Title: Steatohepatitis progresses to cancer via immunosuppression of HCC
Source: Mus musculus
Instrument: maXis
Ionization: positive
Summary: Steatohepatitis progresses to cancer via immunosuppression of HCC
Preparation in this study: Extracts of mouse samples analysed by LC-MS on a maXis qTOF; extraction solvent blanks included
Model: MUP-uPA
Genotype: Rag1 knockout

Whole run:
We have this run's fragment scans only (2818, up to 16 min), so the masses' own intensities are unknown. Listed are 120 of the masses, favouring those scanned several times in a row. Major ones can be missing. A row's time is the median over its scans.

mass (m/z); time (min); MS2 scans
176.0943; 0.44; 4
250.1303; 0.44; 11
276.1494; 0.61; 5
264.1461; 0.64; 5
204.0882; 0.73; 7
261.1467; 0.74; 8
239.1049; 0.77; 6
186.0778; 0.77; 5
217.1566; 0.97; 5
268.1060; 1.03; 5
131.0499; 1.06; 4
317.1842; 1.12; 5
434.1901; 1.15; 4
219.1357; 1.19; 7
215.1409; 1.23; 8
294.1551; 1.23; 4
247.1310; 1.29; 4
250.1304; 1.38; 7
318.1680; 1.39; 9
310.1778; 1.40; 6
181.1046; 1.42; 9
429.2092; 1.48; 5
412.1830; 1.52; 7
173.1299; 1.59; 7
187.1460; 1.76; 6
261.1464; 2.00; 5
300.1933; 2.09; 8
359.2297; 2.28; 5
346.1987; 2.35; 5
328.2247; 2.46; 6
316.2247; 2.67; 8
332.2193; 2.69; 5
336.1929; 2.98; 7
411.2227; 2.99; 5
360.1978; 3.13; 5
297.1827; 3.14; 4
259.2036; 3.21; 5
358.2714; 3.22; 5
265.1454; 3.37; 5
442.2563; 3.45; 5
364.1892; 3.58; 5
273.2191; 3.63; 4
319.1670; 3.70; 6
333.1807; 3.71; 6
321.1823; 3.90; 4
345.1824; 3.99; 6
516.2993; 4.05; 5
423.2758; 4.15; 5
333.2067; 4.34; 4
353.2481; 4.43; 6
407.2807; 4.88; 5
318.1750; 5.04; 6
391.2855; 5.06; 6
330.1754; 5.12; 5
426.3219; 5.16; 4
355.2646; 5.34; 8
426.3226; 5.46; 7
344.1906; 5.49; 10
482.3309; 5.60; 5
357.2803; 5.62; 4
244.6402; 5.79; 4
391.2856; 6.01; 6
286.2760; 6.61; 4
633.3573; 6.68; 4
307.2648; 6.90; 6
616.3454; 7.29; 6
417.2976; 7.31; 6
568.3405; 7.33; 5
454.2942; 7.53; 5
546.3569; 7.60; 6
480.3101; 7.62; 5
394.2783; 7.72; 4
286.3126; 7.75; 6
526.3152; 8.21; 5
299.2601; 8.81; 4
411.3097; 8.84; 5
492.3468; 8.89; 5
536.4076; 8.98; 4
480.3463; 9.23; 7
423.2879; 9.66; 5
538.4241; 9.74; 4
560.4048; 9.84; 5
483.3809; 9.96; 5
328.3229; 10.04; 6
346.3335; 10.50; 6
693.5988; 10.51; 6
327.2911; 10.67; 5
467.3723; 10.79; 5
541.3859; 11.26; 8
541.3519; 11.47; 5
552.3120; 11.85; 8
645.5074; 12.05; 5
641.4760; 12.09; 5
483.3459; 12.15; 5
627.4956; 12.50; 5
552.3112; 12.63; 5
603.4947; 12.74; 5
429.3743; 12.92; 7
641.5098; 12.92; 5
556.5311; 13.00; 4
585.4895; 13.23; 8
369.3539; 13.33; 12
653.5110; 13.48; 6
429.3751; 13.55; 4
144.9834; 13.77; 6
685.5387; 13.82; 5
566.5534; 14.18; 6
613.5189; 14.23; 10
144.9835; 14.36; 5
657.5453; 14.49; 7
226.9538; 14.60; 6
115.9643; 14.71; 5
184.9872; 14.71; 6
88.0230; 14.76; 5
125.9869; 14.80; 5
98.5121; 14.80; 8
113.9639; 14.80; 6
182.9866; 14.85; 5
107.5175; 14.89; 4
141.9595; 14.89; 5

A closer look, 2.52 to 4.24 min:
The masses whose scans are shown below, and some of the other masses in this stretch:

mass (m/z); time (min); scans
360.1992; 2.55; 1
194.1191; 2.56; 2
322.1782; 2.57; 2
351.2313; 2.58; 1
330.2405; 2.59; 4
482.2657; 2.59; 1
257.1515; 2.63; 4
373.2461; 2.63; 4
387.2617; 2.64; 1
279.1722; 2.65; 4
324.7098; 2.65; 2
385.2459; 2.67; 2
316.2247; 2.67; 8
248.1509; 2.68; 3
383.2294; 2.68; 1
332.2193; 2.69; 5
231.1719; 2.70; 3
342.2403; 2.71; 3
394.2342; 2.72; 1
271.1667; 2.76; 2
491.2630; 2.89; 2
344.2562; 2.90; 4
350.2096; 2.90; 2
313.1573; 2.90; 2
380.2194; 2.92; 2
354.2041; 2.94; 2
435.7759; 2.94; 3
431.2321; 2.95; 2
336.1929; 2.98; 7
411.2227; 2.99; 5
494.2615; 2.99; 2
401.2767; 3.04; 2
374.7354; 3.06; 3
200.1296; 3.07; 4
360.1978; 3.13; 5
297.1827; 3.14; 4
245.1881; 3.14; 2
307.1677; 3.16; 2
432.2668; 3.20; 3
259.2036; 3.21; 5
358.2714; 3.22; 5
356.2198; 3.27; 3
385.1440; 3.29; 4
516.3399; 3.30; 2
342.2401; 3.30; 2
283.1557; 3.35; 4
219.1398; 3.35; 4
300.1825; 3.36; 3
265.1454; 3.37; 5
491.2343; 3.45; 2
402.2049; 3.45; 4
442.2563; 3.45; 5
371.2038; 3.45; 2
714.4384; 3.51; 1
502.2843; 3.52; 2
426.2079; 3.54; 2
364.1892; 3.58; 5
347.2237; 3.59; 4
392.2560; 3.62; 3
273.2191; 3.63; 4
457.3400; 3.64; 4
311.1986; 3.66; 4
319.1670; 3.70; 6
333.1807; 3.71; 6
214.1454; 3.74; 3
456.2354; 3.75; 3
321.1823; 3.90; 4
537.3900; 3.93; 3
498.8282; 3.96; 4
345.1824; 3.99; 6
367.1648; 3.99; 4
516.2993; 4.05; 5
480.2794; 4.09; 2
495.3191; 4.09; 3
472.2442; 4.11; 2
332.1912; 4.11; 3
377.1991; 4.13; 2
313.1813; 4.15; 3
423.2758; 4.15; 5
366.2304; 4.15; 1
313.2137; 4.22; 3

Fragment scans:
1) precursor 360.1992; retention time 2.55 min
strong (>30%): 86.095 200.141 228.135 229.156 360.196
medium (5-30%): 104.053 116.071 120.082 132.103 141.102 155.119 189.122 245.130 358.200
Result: Ion formula probably C16H30N3O4S+. This scan alone may not settle the call. Estimated probability 0.64.
Structure candidates for C16H29N3O4S [M+H]+, most likely first:
  Met-Pro-Ile, CCC(C)C(NC(=O)C1CCCN1C(=O)C(N)CCSC)C(=O)O: 0.14
  Met-Pro-Leu, CSCCC(N)C(=O)N1CCCC1C(=O)NC(CC(C)C)C(=O)O: 0.11
  something else: 0.75
Annotated peaks:
  86.095 C5H12N+
  104.053 C4H10NS+
  116.071 C5H10NO2+
  120.082 C8H10N+
  132.103 C6H14NO2+
  141.102 C7H13N2O+
  155.119 C8H15N2O+
  189.122 C8H17N2O3+
  200.141 C9H18N3O2+
  228.135 C10H18N3O3+
  229.156 C11H21N2O3+
  245.130 C14H17N2O2+
  360.196 C16H30N3O4S+ precursor

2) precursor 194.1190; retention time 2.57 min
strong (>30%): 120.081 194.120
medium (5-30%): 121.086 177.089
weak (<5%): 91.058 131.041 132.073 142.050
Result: Likely formula C11H15NO2 ([M+H]+, ion C11H16NO2+). This scan alone may not settle the call. Estimated probability 0.86.
Annotated peaks:
  120.081 C8H10N+ loss of C3H6O2
  194.120 C11H16NO2+ precursor

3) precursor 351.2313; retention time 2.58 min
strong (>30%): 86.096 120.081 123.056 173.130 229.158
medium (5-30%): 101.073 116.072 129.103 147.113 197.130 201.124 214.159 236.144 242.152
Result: Fragments with one fitting formula: 116.072 C5H10NO2+, 101.073 C4H9N2O+, 86.096 C5H12N+. Tentative formulas, best first: C19H31N2O4+, score 0.09.

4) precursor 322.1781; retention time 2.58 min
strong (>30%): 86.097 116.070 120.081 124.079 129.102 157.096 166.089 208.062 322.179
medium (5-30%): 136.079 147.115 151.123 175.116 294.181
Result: Ion formula probably C16H24N3O4+. Estimated probability 0.53.
Annotated peaks:
  86.097 C5H12N+
  116.070 C5H10NO2+
  120.081 C8H10N+
  129.102 C6H13N2O+
  151.123 C9H15N2+
  208.062 C10H10NO4+
  294.181 C15H24N3O3+ loss of CO
  322.179 C16H24N3O4+ precursor

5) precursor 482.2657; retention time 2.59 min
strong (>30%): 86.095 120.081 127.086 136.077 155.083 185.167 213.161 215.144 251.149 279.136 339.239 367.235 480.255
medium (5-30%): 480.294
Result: Fragments with one fitting formula: 86.095 C5H12N+.

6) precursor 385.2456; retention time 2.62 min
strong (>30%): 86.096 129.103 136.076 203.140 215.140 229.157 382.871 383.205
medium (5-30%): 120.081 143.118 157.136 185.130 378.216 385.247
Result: Likely formula C18H32N4O5 ([M+H]+, ion C18H33N4O5+). This scan alone may not settle the call. Estimated probability 0.87.
Annotated peaks:
  86.096 C5H12N+
  120.081 C8H10N+
  129.103 C6H13N2O+
  136.076 C8H10NO+
  143.118 C7H15N2O+
  157.136 C8H17N2O+
  185.130 C9H17N2O2+
  203.140 C9H19N2O3+
  215.140 C10H19N2O3+
  229.157 C11H21N2O3+
  385.247 C18H33N4O5+ precursor

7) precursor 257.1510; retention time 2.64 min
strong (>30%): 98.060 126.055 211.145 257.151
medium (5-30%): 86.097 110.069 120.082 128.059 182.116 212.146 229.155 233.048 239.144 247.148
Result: Likely formula C12H20N2O4 ([M+H]+, ion C12H21N2O4+). Estimated probability 0.83. Likely class: Carboxylic acids and derivatives.
Structure candidates for C12H20N2O4 [M+H]+, most likely first:
  CCC(C)C(NC(=O)C1CCCN1C=O)C(=O)O (in silico): 0.09
  CCC(C)C(NC(=O)CN1CCCC1=O)C(=O)O: 0.07
  CCC(C)C(NC(=O)C1CCC(=O)N1C)C(=O)O: 0.05
  CC(C)CC(NC(=O)C1CCCN1C=O)C(=O)O (in silico): 0.03
  something else: 0.76
Annotated peaks:
  86.097 C5H12N+
  98.060 C5H8NO+
  120.082 C8H10N+
  126.055 C6H8NO2+
  211.145 C11H19N2O2+ loss of CH2O2
  229.155 C11H21N2O3+ loss of CO
  257.151 C12H21N2O4+ precursor

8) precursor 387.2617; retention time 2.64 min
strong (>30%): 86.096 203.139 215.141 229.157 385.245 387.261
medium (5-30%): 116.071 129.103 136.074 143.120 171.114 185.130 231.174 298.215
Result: Ion formula probably C18H35N4O5+. This ion alone may not settle the call. Estimated probability 0.79.
Annotated peaks:
  86.096 C5H12N+
  116.071 C5H10NO2+
  129.103 C6H13N2O+
  143.120 C7H15N2O+
  171.114 C8H15N2O2+
  185.130 C9H17N2O2+
  203.139 C9H19N2O3+
  215.141 C10H19N2O3+
  229.157 C11H21N2O3+
  298.215 C15H28N3O3+ loss of C3H7NO2
  387.261 C18H35N4O5+ precursor

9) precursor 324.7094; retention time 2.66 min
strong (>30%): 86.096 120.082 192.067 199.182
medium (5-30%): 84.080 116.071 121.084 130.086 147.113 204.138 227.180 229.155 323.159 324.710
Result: Fragments with one fitting formula: 116.071 C5H10NO2+, 86.096 C5H12N+, 84.080 C5H10N+.

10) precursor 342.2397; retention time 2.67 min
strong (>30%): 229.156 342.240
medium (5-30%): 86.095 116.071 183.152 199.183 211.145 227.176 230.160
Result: [M+H]+ of C17H31N3O4; a weak lead is diprotin A, CCC(C)C(N)C(=O)N1CCCC1C(=O)NC(C(=O)O)C(C)CC or something close to it. This scan alone may not settle the call. Estimated probability 0.54.
Structure candidates for C17H31N3O4 [M+H]+, most likely first:
  diprotin A, CCC(C)C(N)C(=O)N1CCCC1C(=O)NC(C(=O)O)C(C)CC: 0.19
  Ile-Ile-Pro, CCC(C)C(N)C(=O)NC(C(=O)N1CCCC1C(=O)O)C(C)CC: 0.04
  Leu-Ile-Pro, CCC(C)C(NC(=O)C(N)CC(C)C)C(=O)N1CCCC1C(=O)O: 0.04
  Ile-Leu-Pro, CCC(C)C(N)C(=O)NC(CC(C)C)C(=O)N1CCCC1C(=O)O: 0.04
  Leu-Leu-Pro, CC(C)CC(N)C(=O)NC(CC(C)C)C(=O)N1CCCC1C(=O)O: 0.03
  something else: 0.66
Annotated peaks:
  86.095 C5H12N+
  116.071 C5H10NO2+
  183.152 C10H19N2O+
  199.183 C11H23N2O+
  211.145 C11H19N2O2+
  227.176 C12H23N2O2+
  229.156 C11H21N2O3+
  342.240 C17H32N3O4+ precursor

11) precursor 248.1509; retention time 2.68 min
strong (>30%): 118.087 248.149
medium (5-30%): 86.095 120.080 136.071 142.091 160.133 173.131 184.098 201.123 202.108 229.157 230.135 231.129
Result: Ion formula probably C11H22NO5+. This scan alone may not settle the call. Estimated probability 0.67.
Annotated peaks:
  86.095 C5H12N+
  118.087 C5H12NO2+
  120.080 C8H10N+
  160.133 C8H18NO2+ loss of C3H4O3
  184.098 C9H14NO3+
  202.108 C9H16NO4+ loss of C2H6O
  248.149 C11H22NO5+ precursor

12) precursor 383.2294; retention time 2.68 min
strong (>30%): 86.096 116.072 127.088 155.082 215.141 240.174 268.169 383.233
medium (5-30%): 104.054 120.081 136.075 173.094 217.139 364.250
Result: Likely formula C18H30N4O5 ([M+H]+, ion C18H31N4O5+). Estimated probability 0.80.
Annotated peaks:
  86.096 C5H12N+
  116.072 C5H10NO2+
  120.081 C8H10N+
  127.088 C6H11N2O+
  155.082 C7H11N2O2+
  173.094 C7H13N2O3+
  215.141 C10H19N2O3+
  268.169 C13H22N3O3+
  383.233 C18H31N4O5+ precursor

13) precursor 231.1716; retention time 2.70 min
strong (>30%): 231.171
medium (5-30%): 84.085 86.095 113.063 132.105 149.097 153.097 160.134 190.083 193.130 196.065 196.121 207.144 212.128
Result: The ion is C11H23N2O3+. This scan alone may not settle the call.

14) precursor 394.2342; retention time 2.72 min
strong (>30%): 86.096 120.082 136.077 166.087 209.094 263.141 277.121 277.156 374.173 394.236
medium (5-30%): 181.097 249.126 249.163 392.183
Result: [M+H]+ of C20H31N3O5; a weak lead is Tyr-Val-Ile, CCC(C)C(NC(=O)C(NC(=O)C(N)Cc1ccc(O)cc1)C(C)C)C(=O)O or something close to it. Estimated probability 0.50.
Annotated peaks:
  86.096 C5H12N+
  120.082 C8H10N+
  136.077 C8H10NO+
  166.087 C9H12NO2+
  181.097 C9H13N2O2+
  209.094 C10H13N2O3+
  263.141 C14H19N2O3+
  277.121 C14H17N2O4+
  277.156 C15H21N2O3+
  394.236 C20H32N3O5+ precursor

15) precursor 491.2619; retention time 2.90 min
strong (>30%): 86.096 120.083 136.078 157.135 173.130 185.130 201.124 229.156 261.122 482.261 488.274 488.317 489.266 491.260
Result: Ion formula probably C23H35N6O6+. The call may need more than this one scan. Estimated probability 0.65.
Annotated peaks:
  86.096 C5H12N+
  136.078 C8H10NO+
  157.135 C8H17N2O+
  173.130 C8H17N2O2+
  185.130 C9H17N2O2+
  201.124 C9H17N2O3+
  229.156 C11H21N2O3+
  491.260 C23H35N6O6+ precursor

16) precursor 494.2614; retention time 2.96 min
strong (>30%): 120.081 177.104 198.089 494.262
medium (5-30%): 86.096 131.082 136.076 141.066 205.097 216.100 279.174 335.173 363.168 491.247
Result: Likely formula C23H35N5O7 ([M+H]+, ion C23H36N5O7+). Estimated probability 0.94. Likely class: Polypeptides.
Annotated peaks:
  86.096 C5H12N+
  120.081 C8H10N+
  131.082 C5H11N2O2+
  136.076 C8H10NO+
  141.066 C6H9N2O2+
  177.104 C10H13N2O+
  198.089 C8H12N3O3+
  205.097 C11H13N2O2+
  216.100 C8H14N3O4+
  335.173 C16H23N4O4+
  363.168 C17H23N4O5+
  494.262 C23H36N5O7+ precursor

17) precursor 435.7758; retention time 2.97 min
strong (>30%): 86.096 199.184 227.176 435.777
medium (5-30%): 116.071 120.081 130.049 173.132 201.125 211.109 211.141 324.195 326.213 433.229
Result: Fragments with one fitting formula: 116.071 C5H10NO2+, 86.096 C5H12N+.

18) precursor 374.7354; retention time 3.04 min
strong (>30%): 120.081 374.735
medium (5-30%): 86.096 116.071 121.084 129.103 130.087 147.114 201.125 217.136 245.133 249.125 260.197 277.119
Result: Fragments with one fitting formula: 116.071 C5H10NO2+, 86.096 C5H12N+.

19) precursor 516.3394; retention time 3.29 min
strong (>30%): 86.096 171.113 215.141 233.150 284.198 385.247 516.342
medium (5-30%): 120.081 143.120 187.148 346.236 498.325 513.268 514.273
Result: Likely formula C24H45N5O7 ([M+H]+, ion C24H46N5O7+). Estimated probability 0.90. Likely class: Carboxylic acids and derivatives.
Annotated peaks:
  86.096 C5H12N+
  120.081 C8H10N+
  143.120 C7H15N2O+
  171.113 C8H15N2O2+
  187.148 C14H19+
  215.141 C10H19N2O3+
  233.150 C10H21N2O4+
  284.198 C14H26N3O3+
  516.342 C24H46N5O7+ precursor

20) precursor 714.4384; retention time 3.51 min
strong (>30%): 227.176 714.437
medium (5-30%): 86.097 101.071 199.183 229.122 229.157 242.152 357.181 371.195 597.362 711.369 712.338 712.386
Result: Fragments with one fitting formula: 101.071 C4H9N2O+, 86.097 C5H12N+.

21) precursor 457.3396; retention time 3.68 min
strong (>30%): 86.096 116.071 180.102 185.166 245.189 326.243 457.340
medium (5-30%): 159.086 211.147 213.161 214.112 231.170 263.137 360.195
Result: Likely formula C23H44N4O5 ([M+H]+, ion C23H45N4O5+). Estimated probability 0.93.
Annotated peaks:
  86.096 C5H12N+
  116.071 C5H10NO2+
  180.102 C10H14NO2+
  185.166 C10H21N2O+
  211.147 C11H19N2O2+
  213.161 C11H21N2O2+
  231.170 C11H23N2O3+
  263.137 C9H19N4O5+
  326.243 C17H32N3O3+
  457.340 C23H45N4O5+ precursor

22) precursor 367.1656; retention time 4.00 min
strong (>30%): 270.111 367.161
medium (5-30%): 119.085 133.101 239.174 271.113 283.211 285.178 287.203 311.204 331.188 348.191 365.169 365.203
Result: Ion formula probably C19H24N2NaO4+. This scan alone may not settle the call.

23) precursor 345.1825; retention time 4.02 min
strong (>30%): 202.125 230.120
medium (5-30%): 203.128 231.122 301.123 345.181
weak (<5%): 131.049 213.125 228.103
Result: Likely formula C19H24N2O4 ([M+H]+, ion C19H25N2O4+). Estimated probability 0.72.
Structure candidates for C19H24N2O4 [M+H]+, most likely first:
  CC(C)C(NC(=O)C=Cc1ccccc1)C(=O)N1CCCC1C(=O)O: 0.16
  O=C(O)C1CCCN1C(=O)C1CCCN1C(=O)CCc1ccccc1 (in silico): 0.07
  something else: 0.77
Annotated peaks:
  131.049 C9H7O+
  202.125 C13H16NO+
  213.125 C10H17N2O3+
  228.103 C14H14NO2+
  230.120 C14H16NO2+
  301.123 C16H17N2O4+ loss of C3H8
  345.181 C19H25N2O4+ precursor

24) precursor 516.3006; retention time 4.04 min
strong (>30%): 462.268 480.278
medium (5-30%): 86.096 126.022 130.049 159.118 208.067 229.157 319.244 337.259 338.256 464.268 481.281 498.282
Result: [M+H]+ of C26H45NO7S; best candidate, uncertain: taurohyocholic acid, CC(CCC(=O)NCCS(=O)(=O)O)C1CCC2C3C(O)C(O)C4CC(O)CCC4(C)C3CCC12C. Estimated probability 0.53. Likely class: Steroids and steroid derivatives.
Structure candidates for C26H45NO7S [M+H]+, most likely first:
  taurohyocholic acid, CC(CCC(=O)NCCS(=O)(=O)O)C1CCC2C3C(O)C(O)C4CC(O)CCC4(C)C3CCC12C: 0.53
  CC(CCC(=O)NCCS(=O)(=O)O)C1CCC2C3CC(O)C4CC(O)CCC4(C)C3CC(O)C12C: 0.07
  CC(CCC(=O)NCCS(=O)(=O)O)C1CCC2C3(O)CCC4CC(O)CCC4(C)C3CC(O)C12C: 0.05
  something else: 0.35
Annotated peaks:
  86.096 C5H12N+
  126.022 C2H8NO3S+
  130.049 C5H8NO3+
  159.118 C12H15+
  462.268 C26H40NO4S+ loss of 3 H2O
  464.268 C22H42NO7S+ loss of C4H4
  480.278 C26H42NO5S+ loss of 2 H2O

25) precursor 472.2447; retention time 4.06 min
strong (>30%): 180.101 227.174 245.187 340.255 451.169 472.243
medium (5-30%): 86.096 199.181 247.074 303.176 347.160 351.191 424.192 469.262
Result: Fragments with one fitting formula: 86.096 C5H12N+.

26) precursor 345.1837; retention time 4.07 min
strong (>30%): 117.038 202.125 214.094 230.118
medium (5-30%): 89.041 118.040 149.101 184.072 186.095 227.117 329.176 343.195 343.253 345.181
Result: Ion formula probably C19H25N2O4+. This scan alone may not settle the call. Estimated probability 0.81.
Structure candidates for C19H24N2O4 [M+H]+, most likely first:
  CC(C)C(NC(=O)C=Cc1ccccc1)C(=O)N1CCCC1C(=O)O: 0.12
  O=C(O)C1CCCN1C(=O)C1CCCN1C(=O)CCc1ccccc1 (in silico): 0.05
  something else: 0.83
Annotated peaks:
  202.125 C13H16NO+
  230.118 C14H16NO2+
  345.181 C19H25N2O4+ precursor

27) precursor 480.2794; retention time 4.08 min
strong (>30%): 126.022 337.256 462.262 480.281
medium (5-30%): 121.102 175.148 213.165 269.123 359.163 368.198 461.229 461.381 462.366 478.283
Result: Ion formula probably C26H42NO5S+. Estimated probability 0.77. Likely class: Steroids and steroid derivatives. May be an in-source fragment.
Annotated peaks:
  121.102 C9H13+
  126.022 C2H8NO3S+
  175.148 C13H19+
  213.165 C16H21+
  269.123 C14H21O3S+
  480.281 C26H42NO5S+ precursor

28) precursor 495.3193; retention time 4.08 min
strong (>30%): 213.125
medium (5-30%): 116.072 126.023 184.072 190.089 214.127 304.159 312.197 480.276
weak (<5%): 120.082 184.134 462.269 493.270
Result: Ion formula probably C25H43N4O6+. Estimated probability 0.62.
Annotated peaks:
  116.072 C5H10NO2+
  120.082 C8H10N+
  184.134 C10H18NO2+
  190.089 C11H12NO2+
  213.125 C10H17N2O3+
  304.159 C17H22NO4+

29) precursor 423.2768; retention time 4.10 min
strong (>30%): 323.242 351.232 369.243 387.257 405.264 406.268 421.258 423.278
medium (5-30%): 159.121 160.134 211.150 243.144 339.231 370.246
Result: Ion formula probably C24H39O6+. Estimated probability 0.56. Likely class: Steroids and steroid derivatives.
Structure candidates for C24H38O6 [M+H]+, most likely first:
  CC(CCC(=O)O)C1CCC2C3C(O)CC4CC(O)CCC4(C)C3C(=O)C(O)C12C: 0.14
  CC(CCC(=O)O)C1CCC2C3C(=O)C(O)C4CC(O)CCC4(C)C3CC(O)C12C: 0.04
  something else: 0.82
Annotated peaks:
  211.150 C16H19+
  323.242 C16H35O6+
  339.231 C23H31O2+
  351.232 C24H31O2+
  369.243 C24H33O3+ loss of 3 H2O
  387.257 C24H35O4+ loss of 2 H2O
  405.264 C24H37O5+ loss of H2O
  423.278 C24H39O6+ precursor

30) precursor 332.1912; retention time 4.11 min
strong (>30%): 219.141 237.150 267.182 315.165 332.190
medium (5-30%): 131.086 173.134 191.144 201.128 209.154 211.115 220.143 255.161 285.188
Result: Neutral losses: NH3 to 315.165. Tentative formulas, best first: C16H30NO4S+, score 0.79. If C16H30NO4S+: peaks explained: 315.165 C16H27O4S+, 255.161 C14H23O4+, 237.150 C14H21O3+, 211.115 C12H19OS+, 209.154 C13H21O2+, 201.128 C14H17O+, 191.144 C13H19O+, 173.134 C13H17+, 131.086 C10H11+.

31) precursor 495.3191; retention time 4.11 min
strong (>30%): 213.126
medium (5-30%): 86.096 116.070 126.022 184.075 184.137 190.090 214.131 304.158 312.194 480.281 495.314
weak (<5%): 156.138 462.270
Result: Fragments with one fitting formula: 116.070 C5H10NO2+, 86.096 C5H12N+. Tentative formulas, best first: C23H48N2O7P+, score 0.28; C25H43N4O6+, score 0.26.

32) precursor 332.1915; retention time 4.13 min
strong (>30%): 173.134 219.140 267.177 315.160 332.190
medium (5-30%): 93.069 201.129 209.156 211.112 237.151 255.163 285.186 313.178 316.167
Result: Unassigned.

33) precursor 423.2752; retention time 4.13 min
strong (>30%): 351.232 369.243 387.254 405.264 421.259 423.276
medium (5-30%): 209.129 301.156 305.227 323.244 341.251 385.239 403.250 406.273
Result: Ion formula probably C24H39O6+. Estimated probability 0.78. Likely class: Steroids and steroid derivatives.
Structure candidates for C24H38O6 [M+H]+, most likely first:
  CC(CCC(=O)O)C1CCC2C3C(O)CC4CC(O)CCC4(C)C3C(=O)C(O)C12C: 0.14
  CC(CCC(=O)O)C1CCC2C3C(O)CC4CC(O)CCC4(C)C3(O)CC(=O)C12C: 0.04
  CC(CCC(=O)O)C1CCC2C3C(=O)C(O)C4CC(O)CCC4(C)C3CC(O)C12C: 0.03
  something else: 0.79
Annotated peaks:
  305.227 C23H29+
  323.244 C16H35O6+
  341.251 C23H33O2+
  351.232 C24H31O2+
  369.243 C24H33O3+ loss of 3 H2O
  387.254 C24H35O4+ loss of 2 H2O
  405.264 C24H37O5+ loss of H2O
  423.276 C24H39O6+ precursor

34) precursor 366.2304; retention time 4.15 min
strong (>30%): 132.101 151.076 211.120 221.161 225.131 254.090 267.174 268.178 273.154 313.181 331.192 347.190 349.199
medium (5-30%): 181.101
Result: Neutral losses: H2O + NH3 to 331.192. Tentative formulas, best first: C20H32NO5+, score 0.32.

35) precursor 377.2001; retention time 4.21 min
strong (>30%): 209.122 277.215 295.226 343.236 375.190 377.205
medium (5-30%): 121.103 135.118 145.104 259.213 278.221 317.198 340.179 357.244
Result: Fragments with one fitting formula: 135.118 C10H15+, 121.103 C9H13+.

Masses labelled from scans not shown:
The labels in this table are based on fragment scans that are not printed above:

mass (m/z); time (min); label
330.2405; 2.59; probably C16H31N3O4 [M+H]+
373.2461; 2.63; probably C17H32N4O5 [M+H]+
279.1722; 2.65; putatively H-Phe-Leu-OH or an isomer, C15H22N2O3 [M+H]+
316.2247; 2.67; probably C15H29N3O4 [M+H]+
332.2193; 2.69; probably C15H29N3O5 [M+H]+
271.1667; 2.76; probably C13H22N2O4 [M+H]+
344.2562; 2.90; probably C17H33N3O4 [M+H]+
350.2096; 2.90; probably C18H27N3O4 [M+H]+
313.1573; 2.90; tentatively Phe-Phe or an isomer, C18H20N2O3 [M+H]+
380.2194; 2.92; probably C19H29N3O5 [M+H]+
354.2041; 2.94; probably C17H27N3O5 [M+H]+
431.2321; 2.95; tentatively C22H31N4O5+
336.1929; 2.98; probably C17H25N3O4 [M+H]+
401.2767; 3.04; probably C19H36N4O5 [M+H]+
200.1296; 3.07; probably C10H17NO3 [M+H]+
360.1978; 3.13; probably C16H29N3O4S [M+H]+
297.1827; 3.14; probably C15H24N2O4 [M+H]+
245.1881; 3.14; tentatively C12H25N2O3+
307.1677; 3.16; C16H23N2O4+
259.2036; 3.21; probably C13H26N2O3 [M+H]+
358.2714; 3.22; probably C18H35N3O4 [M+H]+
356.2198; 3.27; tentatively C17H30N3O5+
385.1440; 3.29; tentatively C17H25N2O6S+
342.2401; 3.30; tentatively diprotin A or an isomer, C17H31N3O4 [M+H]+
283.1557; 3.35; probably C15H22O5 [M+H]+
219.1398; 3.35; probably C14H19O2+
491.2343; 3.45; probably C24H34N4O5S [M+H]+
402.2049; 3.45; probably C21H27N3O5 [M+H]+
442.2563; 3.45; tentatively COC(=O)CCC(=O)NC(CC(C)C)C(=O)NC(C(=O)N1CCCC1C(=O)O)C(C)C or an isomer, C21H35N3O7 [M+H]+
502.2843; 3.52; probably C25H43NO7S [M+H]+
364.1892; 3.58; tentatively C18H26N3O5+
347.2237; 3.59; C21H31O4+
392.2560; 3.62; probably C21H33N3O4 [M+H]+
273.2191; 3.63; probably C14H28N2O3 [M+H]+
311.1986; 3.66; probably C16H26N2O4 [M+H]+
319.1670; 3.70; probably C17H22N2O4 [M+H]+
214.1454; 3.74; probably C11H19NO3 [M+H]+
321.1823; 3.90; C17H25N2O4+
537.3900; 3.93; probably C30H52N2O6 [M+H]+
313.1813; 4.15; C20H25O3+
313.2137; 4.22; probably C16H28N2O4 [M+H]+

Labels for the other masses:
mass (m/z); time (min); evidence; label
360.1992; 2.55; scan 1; tentatively C16H30N3O4S+
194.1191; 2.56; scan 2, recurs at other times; probably C11H15NO2 [M+H]+ (perhaps background, or a peak's tail)
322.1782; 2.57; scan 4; tentatively C16H24N3O4+
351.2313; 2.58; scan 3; unknown
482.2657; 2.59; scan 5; unknown
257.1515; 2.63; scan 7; probably C12H20N2O4 [M+H]+
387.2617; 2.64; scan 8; tentatively C18H35N4O5+
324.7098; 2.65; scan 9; unknown
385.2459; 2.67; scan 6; probably C18H32N4O5 [M+H]+
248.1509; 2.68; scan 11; tentatively C11H22NO5+
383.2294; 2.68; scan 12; probably C18H30N4O5 [M+H]+
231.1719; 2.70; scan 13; probably C11H23N2O3+
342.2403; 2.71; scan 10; tentatively diprotin A or an isomer, C17H31N3O4 [M+H]+
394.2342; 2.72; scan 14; tentatively Tyr-Val-Ile or an isomer, C20H31N3O5 [M+H]+
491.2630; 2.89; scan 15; tentatively C23H35N6O6+
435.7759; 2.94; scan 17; unknown
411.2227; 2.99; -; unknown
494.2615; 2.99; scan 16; probably C23H35N5O7 [M+H]+
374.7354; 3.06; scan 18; unknown
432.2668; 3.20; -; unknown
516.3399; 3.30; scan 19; probably C24H45N5O7 [M+H]+
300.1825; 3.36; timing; probably [M+NH4]+ of the molecule that gives 283.1557 (C15H22O5)
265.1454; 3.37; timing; probably [M+H-H2O]+ of the molecule that gives 283.1557 (C15H22O5)
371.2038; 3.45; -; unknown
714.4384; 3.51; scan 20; unknown
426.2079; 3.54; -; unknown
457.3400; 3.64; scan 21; probably C23H44N4O5 [M+H]+
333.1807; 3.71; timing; probably [M+Na]+ of the molecule that gives 311.1986 (C16H26N2O4)
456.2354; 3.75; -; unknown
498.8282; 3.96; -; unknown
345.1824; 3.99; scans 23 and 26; probably C19H24N2O4 [M+H]+
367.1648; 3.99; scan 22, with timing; probably [M+Na]+ of the molecule that gives 345.1824 (C19H24N2O4)
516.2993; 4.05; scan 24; tentatively taurohyocholic acid, C26H45NO7S [M+H]+
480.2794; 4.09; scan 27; tentatively C26H42NO5S+
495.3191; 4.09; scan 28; tentatively C25H43N4O6+
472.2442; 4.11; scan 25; unknown
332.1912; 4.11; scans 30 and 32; unknown
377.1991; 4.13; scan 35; unknown
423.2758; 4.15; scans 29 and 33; tentatively C24H39O6+
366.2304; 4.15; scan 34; unknown

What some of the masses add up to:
- At 3.35 min, 3 masses probably come from one molecule, C15H22O5: 283.1557 [M+H]+, 300.1825 [M+NH4]+ and 265.1454 [M+H-H2O]+.
- At 3.66 min, 2 masses probably come from one molecule, C16H26N2O4: 311.1986 [M+H]+ and 333.1807 [M+Na]+.
- At 3.99 min, 2 masses probably come from one molecule, C19H24N2O4: 345.1824 [M+H]+ and 367.1648 [M+Na]+.